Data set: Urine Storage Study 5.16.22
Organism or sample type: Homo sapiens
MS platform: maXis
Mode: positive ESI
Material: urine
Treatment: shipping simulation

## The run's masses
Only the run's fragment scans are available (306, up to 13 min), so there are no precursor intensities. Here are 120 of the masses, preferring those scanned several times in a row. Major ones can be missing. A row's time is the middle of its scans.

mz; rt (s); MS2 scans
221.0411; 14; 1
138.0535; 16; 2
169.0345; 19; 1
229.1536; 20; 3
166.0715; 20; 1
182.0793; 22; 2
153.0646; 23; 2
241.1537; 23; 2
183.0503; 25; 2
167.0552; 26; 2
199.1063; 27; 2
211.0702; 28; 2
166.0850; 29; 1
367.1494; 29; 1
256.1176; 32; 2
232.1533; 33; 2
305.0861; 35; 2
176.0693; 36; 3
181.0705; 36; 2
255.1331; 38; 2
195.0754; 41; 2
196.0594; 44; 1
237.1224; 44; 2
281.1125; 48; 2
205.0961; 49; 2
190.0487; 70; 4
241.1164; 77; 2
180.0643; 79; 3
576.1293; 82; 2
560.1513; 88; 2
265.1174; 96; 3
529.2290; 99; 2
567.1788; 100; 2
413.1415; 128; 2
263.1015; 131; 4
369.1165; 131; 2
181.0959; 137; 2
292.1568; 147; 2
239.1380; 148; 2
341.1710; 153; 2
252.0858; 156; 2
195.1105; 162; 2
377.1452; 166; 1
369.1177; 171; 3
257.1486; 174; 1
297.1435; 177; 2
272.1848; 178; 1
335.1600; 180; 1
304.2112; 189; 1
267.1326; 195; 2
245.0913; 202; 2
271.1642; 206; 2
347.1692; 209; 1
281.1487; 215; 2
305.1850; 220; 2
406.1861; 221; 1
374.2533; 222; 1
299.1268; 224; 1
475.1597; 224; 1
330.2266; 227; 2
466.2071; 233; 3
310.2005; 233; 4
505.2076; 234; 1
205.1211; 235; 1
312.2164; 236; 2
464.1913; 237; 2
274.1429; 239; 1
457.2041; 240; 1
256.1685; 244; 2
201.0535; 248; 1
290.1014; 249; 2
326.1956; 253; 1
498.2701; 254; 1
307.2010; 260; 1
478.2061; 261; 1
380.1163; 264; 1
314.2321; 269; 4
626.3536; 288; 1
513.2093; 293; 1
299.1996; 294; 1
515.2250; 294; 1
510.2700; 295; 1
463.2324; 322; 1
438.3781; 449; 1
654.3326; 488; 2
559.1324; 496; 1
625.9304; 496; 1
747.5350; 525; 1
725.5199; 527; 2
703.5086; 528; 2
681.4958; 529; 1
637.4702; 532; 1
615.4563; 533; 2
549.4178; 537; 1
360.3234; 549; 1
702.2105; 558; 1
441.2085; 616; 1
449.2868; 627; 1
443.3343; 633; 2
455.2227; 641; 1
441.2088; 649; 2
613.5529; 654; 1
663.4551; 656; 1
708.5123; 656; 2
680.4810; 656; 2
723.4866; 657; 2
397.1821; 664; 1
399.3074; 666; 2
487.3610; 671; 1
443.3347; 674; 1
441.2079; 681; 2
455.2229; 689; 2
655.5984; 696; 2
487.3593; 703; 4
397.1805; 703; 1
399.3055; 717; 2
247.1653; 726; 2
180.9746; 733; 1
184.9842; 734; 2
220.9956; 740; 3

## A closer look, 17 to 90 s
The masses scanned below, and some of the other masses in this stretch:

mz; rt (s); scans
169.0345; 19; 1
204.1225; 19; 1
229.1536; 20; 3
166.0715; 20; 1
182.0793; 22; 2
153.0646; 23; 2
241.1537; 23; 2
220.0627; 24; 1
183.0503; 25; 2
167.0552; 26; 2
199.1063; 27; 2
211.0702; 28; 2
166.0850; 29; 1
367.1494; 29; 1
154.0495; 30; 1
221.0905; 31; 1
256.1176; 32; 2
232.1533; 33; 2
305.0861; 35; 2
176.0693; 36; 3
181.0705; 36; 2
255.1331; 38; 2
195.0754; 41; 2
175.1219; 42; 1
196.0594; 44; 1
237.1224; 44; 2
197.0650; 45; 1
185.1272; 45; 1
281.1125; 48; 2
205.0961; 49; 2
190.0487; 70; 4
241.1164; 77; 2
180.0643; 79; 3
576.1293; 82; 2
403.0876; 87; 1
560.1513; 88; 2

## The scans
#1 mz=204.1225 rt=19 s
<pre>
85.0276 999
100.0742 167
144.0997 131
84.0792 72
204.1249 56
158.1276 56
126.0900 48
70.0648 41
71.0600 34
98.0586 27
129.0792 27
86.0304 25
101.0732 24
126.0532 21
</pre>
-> The ion is C9H18NO4+.
Fragment ions: 70.0648: C4H8N+; 84.0792: C5H10N+; 85.0276: C4H5O2+; 100.0742: C5H10NO+; 126.0900: C7H12NO+ (loss of C2H6O3); 144.0997: C7H14NO2+ (loss of C2H4O2)

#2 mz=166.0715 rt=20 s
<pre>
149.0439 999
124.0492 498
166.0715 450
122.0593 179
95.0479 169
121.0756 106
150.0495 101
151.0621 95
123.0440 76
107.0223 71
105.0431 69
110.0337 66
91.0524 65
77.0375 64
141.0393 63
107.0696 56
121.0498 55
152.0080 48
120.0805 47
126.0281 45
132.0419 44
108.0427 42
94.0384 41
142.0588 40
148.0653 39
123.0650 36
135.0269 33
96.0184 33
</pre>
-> Ion C6H8N5O+, likely [M+H]+ of C6H7N5O; structure open. Likely class: Imidazopyrimidines.
Chance of each structure for C6H7N5O [M+H]+: 7-MeG, Cn1cnc2nc(N)nc(O)c21: 34%; 1-Methylguanine, Cn1c(N)nc2nc[nH]c2c1=O: 5%; not listed: 61%
Fragment ions: 94.0384: C4H4N3+ (loss of C2H4N2O); 107.0223: C5H3N2O+ (loss of CH5N3); 110.0337: C4H4N3O+ (loss of C2H4N2); 121.0498: C5H5N4+ (loss of CH3NO); 124.0492: C5H6N3O+ (loss of CH2N2); 149.0439: C6H5N4O+ (loss of NH3); 166.0715: C6H8N5O+ precursor

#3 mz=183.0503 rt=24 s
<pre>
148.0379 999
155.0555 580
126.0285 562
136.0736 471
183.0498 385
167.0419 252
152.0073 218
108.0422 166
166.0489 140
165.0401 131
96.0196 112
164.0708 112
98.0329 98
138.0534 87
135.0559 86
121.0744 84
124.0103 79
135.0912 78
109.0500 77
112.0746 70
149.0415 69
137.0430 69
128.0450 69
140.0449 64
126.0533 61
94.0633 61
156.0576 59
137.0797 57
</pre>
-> The ion is C6H7N4O3+.
Fragment ions: 98.0329: C3H4N3O+ (loss of C3H3NO2); 109.0500: C4H5N4+ (loss of C2H2O3); 126.0285: C4H4N3O2+ (loss of C2H3NO); 128.0450: C4H6N3O2+ (loss of C2HNO); 137.0430: C5H5N4O+ (loss of CH2O2); 140.0449: C5H6N3O2+ (loss of HNCO); 155.0555: C5H7N4O2+ (loss of CO); 165.0401: C6H5N4O2+ (loss of H2O); 183.0498: C6H7N4O3+ precursor

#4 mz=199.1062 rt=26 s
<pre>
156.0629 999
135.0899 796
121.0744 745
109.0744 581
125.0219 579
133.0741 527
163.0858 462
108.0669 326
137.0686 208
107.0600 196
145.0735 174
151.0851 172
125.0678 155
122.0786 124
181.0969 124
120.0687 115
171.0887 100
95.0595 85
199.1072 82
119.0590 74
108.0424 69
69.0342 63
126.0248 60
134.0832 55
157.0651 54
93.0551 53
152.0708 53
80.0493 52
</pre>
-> Ion C9H15N2O3+, likely [M+H]+ of C9H14N2O3; structure open. Likely class: Diazines.
Chance of each structure for C9H14N2O3 [M+H]+: 2-Methyl-3-(2',3',4'-trihydroxybutyl)pyrazine, Cc1nccnc1CC(O)C(O)CO: 41%; 4-(6-methylpyrazin-2-yl)butane-1,2,3-triol, Cc1cncc(CC(O)C(O)CO)n1: 10%; not listed: 49%
Fragment ions: 69.0342: C4H5O+; 80.0493: C5H6N+; 93.0551: C3H9O3+; 95.0595: C5H7N2+; 107.0600: C6H7N2+ (loss of C3H8O3); 108.0424: C6H6NO+ (loss of C3H9NO2); 109.0744: C6H9N2+ (loss of C3H6O3); 119.0590: C7H7N2+; 121.0744: C7H9N2+ (loss of C2H6O3); 125.0219: C6H5O3+ (loss of C3H10N2); 133.0741: C8H9N2+; 135.0899: C8H11N2+ (loss of CH2O2 + H2O); 137.0686: C7H9N2O+ (loss of C2H6O2); 145.0735: C9H9N2+ (loss of 3 H2O); 151.0851: C8H11N2O+ (loss of CH4O2); 152.0708: C8H10NO2+ (loss of CH5NO); 156.0629: C7H10NO3+ (loss of C2H5N); 163.0858: C9H11N2O+ (loss of 2 H2O); 181.0969: C9H13N2O2+ (loss of H2O); 199.1072: C9H15N2O3+ precursor

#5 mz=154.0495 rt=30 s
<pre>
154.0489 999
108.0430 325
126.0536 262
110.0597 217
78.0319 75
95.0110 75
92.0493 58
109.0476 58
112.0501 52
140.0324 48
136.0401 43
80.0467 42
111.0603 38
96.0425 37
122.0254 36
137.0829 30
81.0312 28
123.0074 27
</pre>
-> Ion C7H8NO3+, likely [M+H]+ of C7H7NO3; structure open. Likely class: Pyridines and derivatives.
Chance of each structure for C7H7NO3 [M+H]+: 1-Methyl-6-oxo-1,6-dihydropyridine-3-carboxylic acid, Cn1cc(C(=O)O)ccc1=O: 18%; not listed: 82%
Fragment ions: 78.0319: C5H4N+ (loss of C2H4O3); 81.0312: C5H5O+ (loss of C2H3NO2); 92.0493: C6H6N+ (loss of CH2O3); 95.0110: C5H3O2+ (loss of C2H5NO); 96.0425: C5H6NO+ (loss of C2H2O2); 108.0430: C6H6NO+ (loss of CH2O2); 110.0597: C6H8NO+ (loss of CO2); 126.0536: C6H8NO2+ (loss of CO); 140.0324: C6H6NO3+ (loss of CH2); 154.0489: C7H8NO3+ precursor

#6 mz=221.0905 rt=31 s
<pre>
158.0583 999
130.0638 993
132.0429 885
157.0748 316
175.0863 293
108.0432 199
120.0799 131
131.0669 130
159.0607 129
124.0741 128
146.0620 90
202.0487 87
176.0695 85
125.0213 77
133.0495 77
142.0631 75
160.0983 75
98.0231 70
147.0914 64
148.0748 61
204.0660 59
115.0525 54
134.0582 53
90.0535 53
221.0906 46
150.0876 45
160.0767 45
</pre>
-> Ion C11H13N2O3+, likely [M+H]+ of C11H12N2O3; structure open. Likely class: Indoles and derivatives.
Chance of each structure for C11H12N2O3 [M+H]+: Oxindolylalanine, NC(CC1C(=O)Nc2ccccc21)C(=O)O: 39%; 2-amino-3-(3-hydroxyindol-3-yl)propanoic acid, NC(CC1(O)C=Nc2ccccc21)C(=O)O: 5%; 2-(3-amino-2-oxo-3,4-dihydro-1H-quinolin-4-yl)acetic acid, NC1C(=O)Nc2ccccc2C1CC(=O)O: 4%; NC1CC2(O)C(O)c3ccccc3N2C1=O (in silico): 3%; not listed: 49%
Fragment ions: 90.0535: C3H8NO2+; 98.0231: C4H4NO2+; 108.0432: C6H6NO+; 115.0525: C9H7+; 120.0799: C8H10N+; 124.0741: C7H10NO+ (loss of C4H3NO2); 125.0213: C6H5O3+ (loss of C5H8N2); 130.0638: C9H8N+ (loss of C2H5NO3); 132.0429: C8H6NO+ (loss of C3H7NO2); 134.0582: C8H8NO+ (loss of C3H5NO2); 142.0631: C10H8N+ (loss of CH5NO3); 147.0914: C9H11N2+ (loss of C2H2O3); 148.0748: C9H10NO+ (loss of C2H3NO2); 157.0748: C10H9N2+ (loss of CH2O2 + H2O); 158.0583: C10H8NO+ (loss of CH5NO2); 175.0863: C10H11N2O+ (loss of CH2O2); 176.0695: C10H10NO2+ (loss of CH3NO); 204.0660: C11H10NO3+ (loss of NH3); 221.0906: C11H13N2O3+ precursor

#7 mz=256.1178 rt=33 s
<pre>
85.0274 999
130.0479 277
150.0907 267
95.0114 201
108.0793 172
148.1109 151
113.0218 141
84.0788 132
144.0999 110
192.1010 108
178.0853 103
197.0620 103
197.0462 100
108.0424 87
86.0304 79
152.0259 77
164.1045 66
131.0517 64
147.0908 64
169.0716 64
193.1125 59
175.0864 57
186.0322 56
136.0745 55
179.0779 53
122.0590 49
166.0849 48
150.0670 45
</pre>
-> Ion C12H18NO5+, likely [M+H]+ of C12H17NO5; structure open. A better scan would help confirm this.
Chance of each structure for C12H17NO5 [M+H]+: 2-furoylcarnitine, C[N+](C)(C)CC(CC(=O)[O-])OC(=O)c1ccco1: 49%; not listed: 51%
Fragment ions: 84.0788: C5H10N+; 85.0274: C4H5O2+; 95.0114: C5H3O2+; 108.0424: C6H6NO+; 108.0793: C7H10N+; 113.0218: C5H5O3+; 122.0590: C7H8NO+; 130.0479: C5H8NO3+; 136.0745: C8H10NO+; 144.0999: C7H14NO2+; 148.1109: C10H14N+; 150.0907: C9H12NO+; 164.1045: C10H14NO+ (loss of C2H4O4); 166.0849: C9H12NO2+ (loss of C3H6O3); 178.0853: C10H12NO2+ (loss of C2H6O3); 192.1010: C11H14NO2+ (loss of CH2O2 + H2O)

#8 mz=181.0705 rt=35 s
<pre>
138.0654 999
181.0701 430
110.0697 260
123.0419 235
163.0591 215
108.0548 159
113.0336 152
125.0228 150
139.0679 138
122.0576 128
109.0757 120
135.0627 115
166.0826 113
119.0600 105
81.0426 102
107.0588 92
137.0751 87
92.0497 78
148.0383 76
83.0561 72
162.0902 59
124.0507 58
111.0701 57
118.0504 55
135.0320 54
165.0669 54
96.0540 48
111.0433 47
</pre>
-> [M+H]+ of C7H8N4O2, probably Theobromine, Cn1cnc2c1c(=O)[nH]c(=O)n2C. Likely class: Imidazopyrimidines.
Chance of each structure for C7H8N4O2 [M+H]+: Theobromine, Cn1cnc2c1c(=O)[nH]c(=O)n2C: 84%; not listed: 16%
Fragment ions: 81.0426: C4H5N2+; 92.0497: C6H6N+ (loss of CH3N3O2); 96.0540: C4H6N3+ (loss of C3H3NO2); 107.0588: C6H7N2+ (loss of CH2N2O2); 108.0548: C5H6N3+ (loss of C2H3NO2); 109.0757: C6H9N2+ (loss of CN2O2); 110.0697: C5H8N3+ (loss of C2HNO2); 113.0336: C4H5N2O2+ (loss of C3H4N2); 138.0654: C6H8N3O+ (loss of HNCO); 163.0591: C7H7N4O+ (loss of H2O); 181.0701: C7H9N4O2+ precursor

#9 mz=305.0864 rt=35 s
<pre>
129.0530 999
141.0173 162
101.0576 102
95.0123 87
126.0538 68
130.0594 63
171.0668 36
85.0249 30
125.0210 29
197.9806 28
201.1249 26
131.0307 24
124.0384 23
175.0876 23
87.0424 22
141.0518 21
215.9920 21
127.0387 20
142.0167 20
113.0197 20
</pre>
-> Ion C12H17O9+, likely [M+H]+ of C12H16O9; structure open. Likely class: Organooxygen compounds.
Chance of each structure for C12H16O9 [M+H]+: CC1=C(OC2OC(C(=O)O)C(O)C(O)C2O)C(=O)C(C)O1 (in silico): 16%; not listed: 84%
Fragment ions: 95.0123: C5H3O2+; 101.0576: C5H9O2+; 129.0530: C6H9O3+; 141.0173: C6H5O4+

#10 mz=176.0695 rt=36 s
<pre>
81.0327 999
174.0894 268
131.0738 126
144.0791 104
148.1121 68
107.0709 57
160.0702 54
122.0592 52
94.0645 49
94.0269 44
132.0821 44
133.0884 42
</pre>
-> The ion is C10H10NO2+.
Fragment ions: 81.0327: C5H5O+ (loss of C5H5NO); 94.0269: C5H4NO+ (loss of C5H6O); 94.0645: C6H8N+ (loss of C4H2O2); 122.0592: C7H8NO+ (loss of C3H2O)

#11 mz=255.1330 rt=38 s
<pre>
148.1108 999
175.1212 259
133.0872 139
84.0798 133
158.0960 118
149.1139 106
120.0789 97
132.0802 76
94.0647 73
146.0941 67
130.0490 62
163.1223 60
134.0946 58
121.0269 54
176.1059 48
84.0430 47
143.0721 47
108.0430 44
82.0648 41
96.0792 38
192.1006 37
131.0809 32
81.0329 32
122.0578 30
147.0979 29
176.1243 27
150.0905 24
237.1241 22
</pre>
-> Ion C12H19N2O4+, likely [M+H]+ of C12H18N2O4; structure open.
Fragment ions: 82.0648: C5H8N+; 84.0430: C4H6NO+; 84.0798: C5H10N+; 94.0647: C6H8N+; 108.0430: C6H6NO+; 120.0789: C8H10N+; 121.0269: C7H5O2+; 130.0490: C5H8NO3+; 132.0802: C9H10N+; 134.0946: C9H12N+; 146.0941: C10H12N+; 148.1108: C10H14N+; 158.0960: C11H12N+; 163.1223: C10H15N2+ (loss of C2H4O4); 175.1212: C11H15N2+ (loss of CH4O4); 176.1059: C11H14NO+ (loss of CH5NO3)

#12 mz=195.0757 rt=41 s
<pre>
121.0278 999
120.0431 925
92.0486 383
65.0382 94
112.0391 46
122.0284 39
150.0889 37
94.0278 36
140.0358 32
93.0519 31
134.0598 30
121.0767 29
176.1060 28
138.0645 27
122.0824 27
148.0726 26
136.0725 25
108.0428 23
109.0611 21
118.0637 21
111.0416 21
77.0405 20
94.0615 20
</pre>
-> [M+H]+ of C9H10N2O3, probably 4-Aminohippuric acid, Nc1ccc(C(=O)NCC(=O)O)cc1. Likely class: Benzene and substituted derivatives.
Chance of each structure for C9H10N2O3 [M+H]+: 4-Aminohippuric acid, Nc1ccc(C(=O)NCC(=O)O)cc1: 79%; not listed: 21%
Fragment ions: 65.0382: C5H5+; 92.0486: C6H6N+ from *c1ccc(N)cc1; 112.0391: C5H6NO2+ (loss of C4H5NO); 120.0431: C7H6NO+ from *C(=O)c1ccc(N)cc1; 121.0278: C7H5O2+ (loss of C2H6N2O)

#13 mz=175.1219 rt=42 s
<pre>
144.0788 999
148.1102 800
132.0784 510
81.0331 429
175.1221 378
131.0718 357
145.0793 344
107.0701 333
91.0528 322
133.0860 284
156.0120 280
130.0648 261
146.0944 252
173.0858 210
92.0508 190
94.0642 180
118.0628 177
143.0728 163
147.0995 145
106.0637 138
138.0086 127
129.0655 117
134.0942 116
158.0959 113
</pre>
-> The ion is C11H15N2+.
Fragment ions: 91.0528: C7H7+ (loss of C4H8N2); 94.0642: C6H8N+ (loss of C5H7N); 106.0637: C7H8N+ (loss of C4H7N); 118.0628: C8H8N+ (loss of C3H7N); 130.0648: C9H8N+ (loss of C2H7N); 132.0784: C9H10N+ (loss of C2H5N); 134.0942: C9H12N+ (loss of C2H3N); 144.0788: C10H10N+ (loss of CH5N); 146.0944: C10H12N+ (loss of CH3N); 148.1102: C10H14N+ (loss of HCN); 158.0959: C11H12N+ (loss of NH3); 175.1221: C11H15N2+ precursor

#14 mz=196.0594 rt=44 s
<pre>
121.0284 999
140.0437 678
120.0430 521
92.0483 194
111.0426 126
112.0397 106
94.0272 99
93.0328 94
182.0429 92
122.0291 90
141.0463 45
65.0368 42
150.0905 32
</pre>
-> Ion C9H10NO4+, likely [M+H]+ of C9H9NO4; structure open.
Chance of each structure for C9H9NO4 [M+H]+: Salicyluric acid, O=C(O)CNC(=O)c1ccccc1O: 7%; 4-Hydroxyhippuric acid, O=C(O)CNC(=O)c1ccc(O)cc1: 4%; m-Hydroxyhippuric acid, O=C(O)CNC(=O)c1cccc(O)c1: 3%; not listed: 86%
Fragment ions: 65.0368: C5H5+; 92.0483: C6H6N+; 93.0328: C6H5O+; 94.0272: C5H4NO+; 111.0426: C6H7O2+ (loss of C3H3NO2); 112.0397: C5H6NO2+ (loss of C4H4O2); 120.0430: C7H6NO+ (loss of C2H4O3); 121.0284: C7H5O2+ (loss of C2H5NO2); 182.0429: C8H8NO4+ (loss of CH2)

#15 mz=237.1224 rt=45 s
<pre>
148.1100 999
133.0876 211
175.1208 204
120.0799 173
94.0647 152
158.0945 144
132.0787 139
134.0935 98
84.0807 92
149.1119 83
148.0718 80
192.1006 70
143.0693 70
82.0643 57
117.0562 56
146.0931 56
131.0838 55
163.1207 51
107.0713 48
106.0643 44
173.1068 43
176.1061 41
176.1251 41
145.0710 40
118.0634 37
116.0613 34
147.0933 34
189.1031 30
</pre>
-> The ion is C12H17N2O3+.
Fragment ions: 82.0643: C5H8N+; 84.0807: C5H10N+; 94.0647: C6H8N+; 106.0643: C7H8N+; 120.0799: C8H10N+; 131.0838: C10H11+; 132.0787: C9H10N+; 143.0693: C7H11O3+ (loss of C5H6N2); 148.1100: C10H14N+ (loss of C2H3NO3); 158.0945: C11H12N+ (loss of CH5NO3); 163.1207: C10H15N2+ (loss of C2H2O3); 173.1068: C11H13N2+ (loss of CH2O2 + H2O); 175.1208: C11H15N2+ (loss of CH2O3); 176.1061: C11H14NO+ (loss of CH3NO2); 192.1006: C11H14NO2+ (loss of CH3NO)

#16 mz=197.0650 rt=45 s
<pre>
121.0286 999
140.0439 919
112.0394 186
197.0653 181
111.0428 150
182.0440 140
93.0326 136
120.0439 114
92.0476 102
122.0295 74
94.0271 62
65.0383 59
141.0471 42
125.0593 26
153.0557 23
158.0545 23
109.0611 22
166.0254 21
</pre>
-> The ion is C7H9N4O3+. Likely class: Imidazopyrimidines.
Fragment ions: 65.0383: C5H5+; 92.0476: C6H6N+; 94.0271: C5H4NO+; 112.0394: C5H6NO2+ (loss of C2H3N3O); 140.0439: C5H6N3O2+ (loss of C2H3NO); 197.0653: C7H9N4O3+ precursor

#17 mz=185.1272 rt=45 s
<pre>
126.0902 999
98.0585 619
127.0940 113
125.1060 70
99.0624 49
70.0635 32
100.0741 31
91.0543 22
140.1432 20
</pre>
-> [M+H]+ of C9H16N2O2, probably N-[3-(2-oxopyrrolidin-1-yl)propyl]acetamide, CC(=O)NCCCN1CCCC1=O. Likely class: Pyrrolidines.
Chance of each structure for C9H16N2O2 [M+H]+: N-[3-(2-oxopyrrolidin-1-yl)propyl]acetamide, CC(=O)NCCCN1CCCC1=O: 77%; not listed: 23%
Fragment ions: 98.0585: C5H8NO+ (loss of C4H9NO); 125.1060: C7H13N2+ (loss of C2H4O2); 126.0902: C7H12NO+ from *CCCN1CCCC1=O

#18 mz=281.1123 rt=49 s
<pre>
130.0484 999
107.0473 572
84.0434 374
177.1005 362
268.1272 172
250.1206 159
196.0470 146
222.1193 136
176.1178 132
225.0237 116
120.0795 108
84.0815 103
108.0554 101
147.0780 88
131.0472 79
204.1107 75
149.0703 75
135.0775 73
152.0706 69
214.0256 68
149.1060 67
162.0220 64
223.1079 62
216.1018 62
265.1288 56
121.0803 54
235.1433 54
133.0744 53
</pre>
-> Ion C13H17N2O5+, likely [M+H]+ of C13H16N2O5; structure open. Likely class: Carboxylic acids and derivatives.
Chance of each structure for C13H16N2O5 [M+H]+: 3-hydroxyphenylacetoylglutamine, NC(=O)CCC(NC(=O)Cc1cccc(O)c1)C(=O)O: 14%; NC(=O)CCC(NC(=O)Cc1ccc(O)cc1)C(=O)O (in silico): 6%; not listed: 80%
Fragment ions: 84.0434: C4H6NO+; 84.0815: C5H10N+; 107.0473: C7H7O+; 120.0795: C8H10N+; 130.0484: C5H8NO3+; 131.0472: C9H7O+; 133.0744: C8H9N2+; 135.0775: C9H11O+; 147.0780: C10H11O+; 149.0703: C8H9N2O+; 149.1060: C9H13N2+; 152.0706: C8H10NO2+; 177.1005: C10H13N2O+; 223.1079: C11H15N2O3+ (loss of C2H2O2)

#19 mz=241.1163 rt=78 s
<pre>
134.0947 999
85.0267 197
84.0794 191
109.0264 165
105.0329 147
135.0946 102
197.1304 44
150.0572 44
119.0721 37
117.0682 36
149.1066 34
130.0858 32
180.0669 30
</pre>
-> Best ion formula, uncertain: C11H17N2O4+. A better scan would help confirm this.
Fragment ions: 84.0794: C5H10N+; 85.0267: C4H5O2+; 105.0329: C7H5O+; 109.0264: C6H5O2+; 134.0947: C9H12N+

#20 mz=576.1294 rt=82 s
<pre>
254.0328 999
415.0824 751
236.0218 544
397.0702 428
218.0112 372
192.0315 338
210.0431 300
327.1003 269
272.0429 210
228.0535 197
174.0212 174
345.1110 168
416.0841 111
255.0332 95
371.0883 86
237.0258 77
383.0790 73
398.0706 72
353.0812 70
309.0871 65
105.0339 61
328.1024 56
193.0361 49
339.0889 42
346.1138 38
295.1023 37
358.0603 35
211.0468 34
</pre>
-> Candidate ion formulas, none certain: C30H26NO9S+ 0.16. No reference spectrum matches.

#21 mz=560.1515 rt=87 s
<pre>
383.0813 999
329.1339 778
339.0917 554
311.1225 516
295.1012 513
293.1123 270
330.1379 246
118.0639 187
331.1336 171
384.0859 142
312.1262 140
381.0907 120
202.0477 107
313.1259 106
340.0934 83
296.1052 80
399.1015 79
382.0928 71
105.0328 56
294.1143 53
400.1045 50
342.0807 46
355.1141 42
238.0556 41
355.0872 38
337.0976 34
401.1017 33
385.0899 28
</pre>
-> Candidate ion formulas, none certain: C30H26NO10+ 0.13. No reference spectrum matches.

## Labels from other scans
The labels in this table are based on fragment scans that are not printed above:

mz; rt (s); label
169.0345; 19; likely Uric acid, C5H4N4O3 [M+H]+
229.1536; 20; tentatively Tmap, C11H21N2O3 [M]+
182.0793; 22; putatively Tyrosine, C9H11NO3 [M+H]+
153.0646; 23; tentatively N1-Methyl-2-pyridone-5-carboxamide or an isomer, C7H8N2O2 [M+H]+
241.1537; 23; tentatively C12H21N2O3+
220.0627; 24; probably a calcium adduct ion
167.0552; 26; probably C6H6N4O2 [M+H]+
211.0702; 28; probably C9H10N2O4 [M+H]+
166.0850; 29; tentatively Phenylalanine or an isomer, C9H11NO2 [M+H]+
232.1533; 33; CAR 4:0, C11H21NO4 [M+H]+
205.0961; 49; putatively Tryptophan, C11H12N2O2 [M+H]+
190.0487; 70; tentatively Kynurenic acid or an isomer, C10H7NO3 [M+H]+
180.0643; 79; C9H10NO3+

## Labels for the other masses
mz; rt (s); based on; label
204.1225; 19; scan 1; C9H18NO4+
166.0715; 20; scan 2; probably C6H7N5O [M+H]+
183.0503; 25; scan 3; C6H7N4O3+
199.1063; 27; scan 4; probably C9H14N2O3 [M+H]+
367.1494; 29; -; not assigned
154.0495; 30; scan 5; probably C7H7NO3 [M+H]+
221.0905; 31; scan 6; probably C11H12N2O3 [M+H]+
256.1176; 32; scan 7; probably C12H17NO5 [M+H]+
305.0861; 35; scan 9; probably C12H16O9 [M+H]+
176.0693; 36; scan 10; C10H10NO2+
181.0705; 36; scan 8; likely Theobromine, C7H8N4O2 [M+H]+
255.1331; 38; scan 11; probably C12H18N2O4 [M+H]+
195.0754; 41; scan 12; likely 4-Aminohippuric acid, C9H10N2O3 [M+H]+
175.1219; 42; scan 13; C11H15N2+
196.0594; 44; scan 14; probably C9H9NO4 [M+H]+
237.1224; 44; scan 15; C12H17N2O3+
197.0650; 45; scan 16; C7H9N4O3+
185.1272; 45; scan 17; likely N-[3-(2-oxopyrrolidin-1-yl)propyl]acetamide, C9H16N2O2 [M+H]+
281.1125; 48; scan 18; probably C13H16N2O5 [M+H]+
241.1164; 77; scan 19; tentatively C11H17N2O4+
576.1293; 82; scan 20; not assigned
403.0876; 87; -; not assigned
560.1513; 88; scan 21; not assigned